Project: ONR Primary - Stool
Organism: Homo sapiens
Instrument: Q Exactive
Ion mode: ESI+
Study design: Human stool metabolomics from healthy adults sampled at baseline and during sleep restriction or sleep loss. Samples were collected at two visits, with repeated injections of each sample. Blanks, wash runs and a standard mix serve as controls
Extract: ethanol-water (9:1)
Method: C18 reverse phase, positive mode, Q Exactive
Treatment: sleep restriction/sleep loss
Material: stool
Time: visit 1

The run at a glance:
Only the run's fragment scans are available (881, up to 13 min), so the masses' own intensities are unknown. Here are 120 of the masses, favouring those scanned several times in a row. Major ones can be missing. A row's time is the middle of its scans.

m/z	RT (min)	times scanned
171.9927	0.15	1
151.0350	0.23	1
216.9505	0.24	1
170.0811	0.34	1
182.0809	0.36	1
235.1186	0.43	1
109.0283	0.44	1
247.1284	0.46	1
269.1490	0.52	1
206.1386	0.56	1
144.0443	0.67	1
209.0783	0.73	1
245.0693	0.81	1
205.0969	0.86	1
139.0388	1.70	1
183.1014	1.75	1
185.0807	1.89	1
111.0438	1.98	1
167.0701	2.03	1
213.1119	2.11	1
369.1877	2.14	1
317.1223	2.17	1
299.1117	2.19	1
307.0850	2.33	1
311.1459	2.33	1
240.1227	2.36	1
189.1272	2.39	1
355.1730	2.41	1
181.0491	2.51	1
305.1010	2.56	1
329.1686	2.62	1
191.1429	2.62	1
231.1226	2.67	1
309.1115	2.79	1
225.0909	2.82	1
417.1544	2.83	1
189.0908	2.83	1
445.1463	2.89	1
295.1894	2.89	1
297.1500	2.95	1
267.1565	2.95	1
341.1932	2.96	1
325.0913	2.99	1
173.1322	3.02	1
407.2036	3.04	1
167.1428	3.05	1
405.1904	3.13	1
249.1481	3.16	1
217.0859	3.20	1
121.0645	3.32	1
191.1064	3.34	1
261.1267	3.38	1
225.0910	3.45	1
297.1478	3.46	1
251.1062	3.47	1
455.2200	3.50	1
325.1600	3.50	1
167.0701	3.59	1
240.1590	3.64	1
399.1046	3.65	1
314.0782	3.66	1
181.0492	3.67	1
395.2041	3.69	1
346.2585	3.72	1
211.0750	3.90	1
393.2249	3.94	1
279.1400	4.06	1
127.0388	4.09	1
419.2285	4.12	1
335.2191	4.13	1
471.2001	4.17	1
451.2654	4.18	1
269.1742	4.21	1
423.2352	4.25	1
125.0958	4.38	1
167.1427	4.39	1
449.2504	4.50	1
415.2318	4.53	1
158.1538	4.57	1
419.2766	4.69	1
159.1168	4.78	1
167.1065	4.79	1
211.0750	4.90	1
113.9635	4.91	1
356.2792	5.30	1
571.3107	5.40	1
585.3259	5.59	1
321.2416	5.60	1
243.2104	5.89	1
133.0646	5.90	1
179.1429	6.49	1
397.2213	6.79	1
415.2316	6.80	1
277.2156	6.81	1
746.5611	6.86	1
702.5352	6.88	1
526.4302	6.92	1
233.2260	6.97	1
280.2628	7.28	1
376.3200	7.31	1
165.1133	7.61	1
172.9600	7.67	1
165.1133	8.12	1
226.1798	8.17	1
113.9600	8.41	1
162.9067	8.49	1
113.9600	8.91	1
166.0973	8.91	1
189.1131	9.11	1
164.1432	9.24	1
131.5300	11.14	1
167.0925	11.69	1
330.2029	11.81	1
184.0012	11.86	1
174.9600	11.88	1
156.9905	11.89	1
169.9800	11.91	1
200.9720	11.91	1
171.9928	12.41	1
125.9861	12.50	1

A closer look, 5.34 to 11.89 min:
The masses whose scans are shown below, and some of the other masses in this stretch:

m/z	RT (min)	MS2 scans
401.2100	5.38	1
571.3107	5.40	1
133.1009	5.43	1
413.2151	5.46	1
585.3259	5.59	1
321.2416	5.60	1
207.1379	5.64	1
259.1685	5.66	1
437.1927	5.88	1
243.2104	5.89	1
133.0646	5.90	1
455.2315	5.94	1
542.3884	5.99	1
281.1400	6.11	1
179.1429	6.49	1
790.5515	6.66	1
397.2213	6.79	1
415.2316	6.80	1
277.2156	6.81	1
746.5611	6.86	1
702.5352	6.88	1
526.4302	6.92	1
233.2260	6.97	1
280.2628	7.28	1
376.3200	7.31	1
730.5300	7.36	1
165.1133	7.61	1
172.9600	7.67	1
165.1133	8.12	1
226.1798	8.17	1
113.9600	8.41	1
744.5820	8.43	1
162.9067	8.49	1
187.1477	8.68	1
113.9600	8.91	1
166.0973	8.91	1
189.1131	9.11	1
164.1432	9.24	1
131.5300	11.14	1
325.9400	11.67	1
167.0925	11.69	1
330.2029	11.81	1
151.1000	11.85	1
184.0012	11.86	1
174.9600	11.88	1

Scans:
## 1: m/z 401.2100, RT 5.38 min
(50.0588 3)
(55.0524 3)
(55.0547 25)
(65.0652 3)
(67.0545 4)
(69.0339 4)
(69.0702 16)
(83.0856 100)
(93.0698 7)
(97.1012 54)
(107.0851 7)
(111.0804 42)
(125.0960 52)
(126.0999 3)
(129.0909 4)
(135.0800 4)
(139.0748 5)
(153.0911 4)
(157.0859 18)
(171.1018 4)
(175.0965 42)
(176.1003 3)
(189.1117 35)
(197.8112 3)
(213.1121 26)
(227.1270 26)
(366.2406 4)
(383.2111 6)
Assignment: By mass alone: 157.0859 C8H13O3+, 125.0960 C8H13O+, 111.0804 C7H11O+, 107.0851 C8H11+, 97.1012 C7H13+, 93.0698 C7H9+, 83.0856 C6H11+, 69.0702 C5H9+. No formula scored well. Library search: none.

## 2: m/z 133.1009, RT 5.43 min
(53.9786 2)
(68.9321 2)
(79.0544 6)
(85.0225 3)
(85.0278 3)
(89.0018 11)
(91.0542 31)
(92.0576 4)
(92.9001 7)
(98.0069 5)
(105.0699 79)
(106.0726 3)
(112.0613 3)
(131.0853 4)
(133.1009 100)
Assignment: Ion formula C10H13+; adduct and structure open. A better scan would help confirm this.
Assigned peaks:
- m/z 79.0544 C6H7+ (C4H6 lost)
- m/z 91.0542 C7H7+ (C3H6 lost)
- m/z 105.0699 C8H9+ (C2H4 lost)
- m/z 133.1009 C10H13+ (precursor)

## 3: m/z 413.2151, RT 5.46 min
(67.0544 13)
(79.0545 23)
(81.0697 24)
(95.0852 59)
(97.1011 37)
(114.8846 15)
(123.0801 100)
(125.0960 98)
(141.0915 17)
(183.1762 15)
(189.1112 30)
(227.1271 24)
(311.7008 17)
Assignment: Tentative composition C21H33O8+. A better scan would help confirm this.
Assigned peaks:
- m/z 67.0544 C5H7+
- m/z 79.0545 C6H7+
- m/z 81.0697 C6H9+
- m/z 95.0852 C7H11+
- m/z 97.1011 C7H13+
- m/z 123.0801 C8H11O+
- m/z 125.0960 C8H13O+
- m/z 141.0915 C8H13O2+
- m/z 189.1112 C9H17O4+
- m/z 227.1271 C12H19O4+ (C9H14O4 lost)

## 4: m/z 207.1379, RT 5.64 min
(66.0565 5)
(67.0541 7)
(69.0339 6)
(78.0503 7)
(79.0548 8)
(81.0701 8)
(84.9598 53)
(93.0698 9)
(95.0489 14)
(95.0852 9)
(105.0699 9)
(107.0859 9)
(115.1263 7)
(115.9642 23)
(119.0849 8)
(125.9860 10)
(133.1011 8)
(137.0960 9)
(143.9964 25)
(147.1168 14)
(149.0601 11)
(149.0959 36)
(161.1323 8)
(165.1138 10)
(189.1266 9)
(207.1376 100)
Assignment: Ion formula C13H19O2+; adduct and structure open.
Assigned peaks:
- m/z 67.0541 C5H7+ (C8H12O2 lost)
- m/z 69.0339 C4H5O+ (C9H14O lost)
- m/z 79.0548 C6H7+ (C7H12O2 lost)
- m/z 81.0701 C6H9+ (C7H10O2 lost)
- m/z 93.0698 C7H9+ (C6H10O2 lost)
- m/z 95.0489 C6H7O+ (C7H12O lost)
- m/z 95.0852 C7H11+ (C6H8O2 lost)
- m/z 105.0699 C8H9+ (C5H10O2 lost)
- m/z 107.0859 C8H11+ (C5H8O2 lost)
- m/z 119.0849 C9H11+ (C4H8O2 lost)
- m/z 133.1011 C10H13+ (C3H6O2 lost)
- m/z 137.0960 C9H13O+ (C4H6O lost)
- m/z 147.1168 C11H15+ (C2H4O2 lost)
- m/z 149.0601 C9H9O2+ (C4H10 lost)
- m/z 149.0959 C10H13O+ (C3H6O lost)
- m/z 161.1323 C12H17+ (CH2O2 lost)
- m/z 189.1266 C13H17O+ (H2O lost)
- m/z 207.1376 C13H19O2+ (precursor)
Chance of each structure for C13H18O2 [M+H]+:
- 0.19 4-Oxo-b-ionone, CC(=O)C=CC1=C(C)C(=O)CCC1(C)C
- 0.81 something else

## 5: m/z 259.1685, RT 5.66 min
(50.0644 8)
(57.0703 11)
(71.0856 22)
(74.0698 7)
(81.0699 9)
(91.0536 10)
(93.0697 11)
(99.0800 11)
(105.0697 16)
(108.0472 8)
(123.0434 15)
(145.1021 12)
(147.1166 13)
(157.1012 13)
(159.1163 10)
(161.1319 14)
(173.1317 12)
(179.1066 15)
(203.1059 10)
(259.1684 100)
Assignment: Tentative composition C17H23O2+.
Assigned peaks:
- m/z 57.0703 C4H9+
- m/z 71.0856 C5H11+ (C12H12O2 lost)
- m/z 81.0699 C6H9+ (C11H14O2 lost)
- m/z 91.0536 C7H7+ (C10H16O2 lost)
- m/z 93.0697 C7H9+ (C10H14O2 lost)
- m/z 99.0800 C6H11O+ (C11H12O lost)
- m/z 105.0697 C8H9+ (C9H14O2 lost)
- m/z 123.0434 C7H7O2+ (C10H16 lost)
- m/z 145.1021 C11H13+ (C6H10O2 lost)
- m/z 147.1166 C11H15+ (C6H8O2 lost)
- m/z 157.1012 C12H13+ (C5H10O2 lost)
- m/z 159.1163 C12H15+ (C5H8O2 lost)
- m/z 161.1319 C12H17+ (C5H6O2 lost)
- m/z 173.1317 C13H17+ (C4H6O2 lost)
- m/z 179.1066 C11H15O2+ (C6H8 lost)
- m/z 203.1059 C13H15O2+ (C4H8 lost)
- m/z 259.1684 C17H23O2+ (precursor)

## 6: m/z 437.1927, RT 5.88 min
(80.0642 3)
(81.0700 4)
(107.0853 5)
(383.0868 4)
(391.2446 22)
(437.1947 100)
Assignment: By mass alone: 107.0853 C8H11+, 81.0700 C6H9+. No formula scored well. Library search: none.

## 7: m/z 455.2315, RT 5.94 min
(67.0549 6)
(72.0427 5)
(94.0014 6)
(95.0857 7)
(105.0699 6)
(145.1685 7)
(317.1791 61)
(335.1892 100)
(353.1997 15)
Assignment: By mass alone: 105.0699 C8H9+, 95.0857 C7H11+. Tentative formulas, best first: C21H35N4O5S+, score 0.19. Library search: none.

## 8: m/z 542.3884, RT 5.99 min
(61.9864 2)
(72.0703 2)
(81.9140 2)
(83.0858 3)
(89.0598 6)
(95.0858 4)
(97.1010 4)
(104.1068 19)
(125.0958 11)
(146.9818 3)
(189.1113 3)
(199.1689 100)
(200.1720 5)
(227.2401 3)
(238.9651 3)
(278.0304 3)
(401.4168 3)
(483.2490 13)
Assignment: [M+NH4]+ of C26H52O10; best candidate, uncertain: CCCCCCCCCC(=O)OCCOCCOCCOCCOCCOCCOCCOCCO.
Assigned peaks:
- m/z 89.0598 C4H9O2+
- m/z 95.0858 C7H11+
- m/z 97.1010 C7H13+
- m/z 125.0958 C8H13O+
- m/z 199.1689 C12H23O2+
Chance of each structure for C26H52O10 [M+NH4]+:
- 0.69 CCCCCCCCCC(=O)OCCOCCOCCOCCOCCOCCOCCOCCO
- 0.31 something else

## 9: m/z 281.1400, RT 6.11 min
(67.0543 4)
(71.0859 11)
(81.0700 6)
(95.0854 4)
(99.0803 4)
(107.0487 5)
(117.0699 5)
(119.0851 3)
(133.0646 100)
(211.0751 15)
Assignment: By mass alone: 107.0487 C7H7O+, 81.0700 C6H9+, 71.0859 C5H11+. No formula scored well. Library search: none.

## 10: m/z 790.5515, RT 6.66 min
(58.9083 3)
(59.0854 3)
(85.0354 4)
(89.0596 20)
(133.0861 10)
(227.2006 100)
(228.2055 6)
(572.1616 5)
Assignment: Likely CCCCCCCCCCCC(=O)OCCOCCOCCOCCOCCOCCOCCOCCOCCOCCOCCOCCOCCO or a close isomer (C38H76O15, [M+NH4]+).
Assigned peaks:
- m/z 89.0596 C4H9O2+
- m/z 133.0861 C6H13O3+
- m/z 227.2006 C14H27O2+

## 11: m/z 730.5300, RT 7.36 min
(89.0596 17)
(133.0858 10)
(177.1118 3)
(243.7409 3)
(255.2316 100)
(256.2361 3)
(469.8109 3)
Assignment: Likely CCCCCCCCCCCCCC(=O)OCCOCCOCCOCCOCCOCCOCCOCCOCCOCCOCCO or a close isomer (C36H72O13, [M+NH4]+).
Assigned peaks:
- m/z 89.0596 C4H9O2+
- m/z 133.0858 C6H13O3+
- m/z 255.2316 C16H31O2+

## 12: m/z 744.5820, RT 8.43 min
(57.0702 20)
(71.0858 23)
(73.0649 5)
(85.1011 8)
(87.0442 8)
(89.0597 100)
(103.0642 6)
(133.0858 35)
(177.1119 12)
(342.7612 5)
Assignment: [M+NH4]+ of C38H78O12; a weak lead is CCCCCCCCCCCCCCCCOCCOCCOCCOCCOCCOCCOCCOCCOCCOCCOCCO or something close to it.
Assigned peaks:
- m/z 57.0702 C4H9+
- m/z 71.0858 C5H11+
- m/z 73.0649 C4H9O+
- m/z 85.1011 C6H13+
- m/z 87.0442 C4H7O2+
- m/z 89.0597 C4H9O2+
- m/z 133.0858 C6H13O3+
- m/z 177.1119 C8H17O4+

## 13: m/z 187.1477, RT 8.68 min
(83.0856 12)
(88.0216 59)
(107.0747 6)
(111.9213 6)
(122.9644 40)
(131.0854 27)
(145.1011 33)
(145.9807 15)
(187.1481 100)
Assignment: Tentative composition C14H19+. The call may need more than this one scan.

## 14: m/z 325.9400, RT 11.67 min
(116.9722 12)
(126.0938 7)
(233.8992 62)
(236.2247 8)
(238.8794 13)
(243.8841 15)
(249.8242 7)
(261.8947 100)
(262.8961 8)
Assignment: Reads as inorganic or metal-containing ion.

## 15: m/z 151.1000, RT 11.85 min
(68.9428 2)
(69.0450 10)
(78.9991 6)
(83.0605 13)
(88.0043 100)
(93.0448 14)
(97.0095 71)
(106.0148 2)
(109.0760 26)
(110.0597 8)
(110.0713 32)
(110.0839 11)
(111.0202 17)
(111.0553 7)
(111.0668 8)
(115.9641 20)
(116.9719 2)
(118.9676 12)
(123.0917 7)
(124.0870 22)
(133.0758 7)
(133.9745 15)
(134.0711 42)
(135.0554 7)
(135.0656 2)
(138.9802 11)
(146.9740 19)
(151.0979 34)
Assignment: Tentative composition C7H11N4+.

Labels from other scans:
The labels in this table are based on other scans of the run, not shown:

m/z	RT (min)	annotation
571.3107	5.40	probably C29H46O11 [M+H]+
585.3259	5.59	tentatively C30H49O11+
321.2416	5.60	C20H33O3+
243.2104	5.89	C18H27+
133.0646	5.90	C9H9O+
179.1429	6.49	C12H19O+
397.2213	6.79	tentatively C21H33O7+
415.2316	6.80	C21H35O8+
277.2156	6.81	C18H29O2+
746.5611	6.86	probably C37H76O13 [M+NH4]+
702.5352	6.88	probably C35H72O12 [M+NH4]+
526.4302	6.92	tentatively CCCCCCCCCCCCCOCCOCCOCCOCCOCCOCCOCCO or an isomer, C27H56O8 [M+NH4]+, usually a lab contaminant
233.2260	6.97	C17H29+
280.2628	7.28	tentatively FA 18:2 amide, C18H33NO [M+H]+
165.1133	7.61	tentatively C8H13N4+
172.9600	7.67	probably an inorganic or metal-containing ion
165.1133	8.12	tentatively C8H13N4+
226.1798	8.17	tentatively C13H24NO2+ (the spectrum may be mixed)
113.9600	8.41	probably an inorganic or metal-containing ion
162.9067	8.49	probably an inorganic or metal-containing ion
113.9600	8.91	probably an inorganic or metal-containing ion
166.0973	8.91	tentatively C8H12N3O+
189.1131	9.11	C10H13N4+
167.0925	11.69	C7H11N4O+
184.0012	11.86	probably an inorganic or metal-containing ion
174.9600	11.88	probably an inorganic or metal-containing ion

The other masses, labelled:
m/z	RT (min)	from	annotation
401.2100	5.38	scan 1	unlabelled
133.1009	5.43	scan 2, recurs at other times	probably C10H13+ (perhaps background, or a peak's tail)
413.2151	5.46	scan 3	tentatively C21H33O8+
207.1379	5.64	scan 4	C13H19O2+
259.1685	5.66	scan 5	tentatively C17H23O2+
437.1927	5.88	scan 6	unlabelled
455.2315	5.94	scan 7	unlabelled
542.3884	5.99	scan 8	tentatively CCCCCCCCCC(=O)OCCOCCOCCOCCOCCOCCOCCOCCO, C26H52O10 [M+NH4]+, usually a lab contaminant
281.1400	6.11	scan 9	unlabelled
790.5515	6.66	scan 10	likely CCCCCCCCCCCC(=O)OCCOCCOCCOCCOCCOCCOCCOCCOCCOCCOCCOCCOCCO or an isomer, C38H76O15 [M+NH4]+, usually a lab contaminant
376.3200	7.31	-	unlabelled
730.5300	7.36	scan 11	likely CCCCCCCCCCCCCC(=O)OCCOCCOCCOCCOCCOCCOCCOCCOCCOCCOCCO or an isomer, C36H72O13 [M+NH4]+, usually a lab contaminant
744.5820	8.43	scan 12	tentatively CCCCCCCCCCCCCCCCOCCOCCOCCOCCOCCOCCOCCOCCOCCOCCOCCO or an isomer, C38H78O12 [M+NH4]+, usually a lab contaminant
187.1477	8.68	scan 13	tentatively C14H19+
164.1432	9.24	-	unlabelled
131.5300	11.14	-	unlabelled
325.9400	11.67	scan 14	probably an inorganic or metal-containing ion
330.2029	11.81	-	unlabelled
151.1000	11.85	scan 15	tentatively C7H11N4+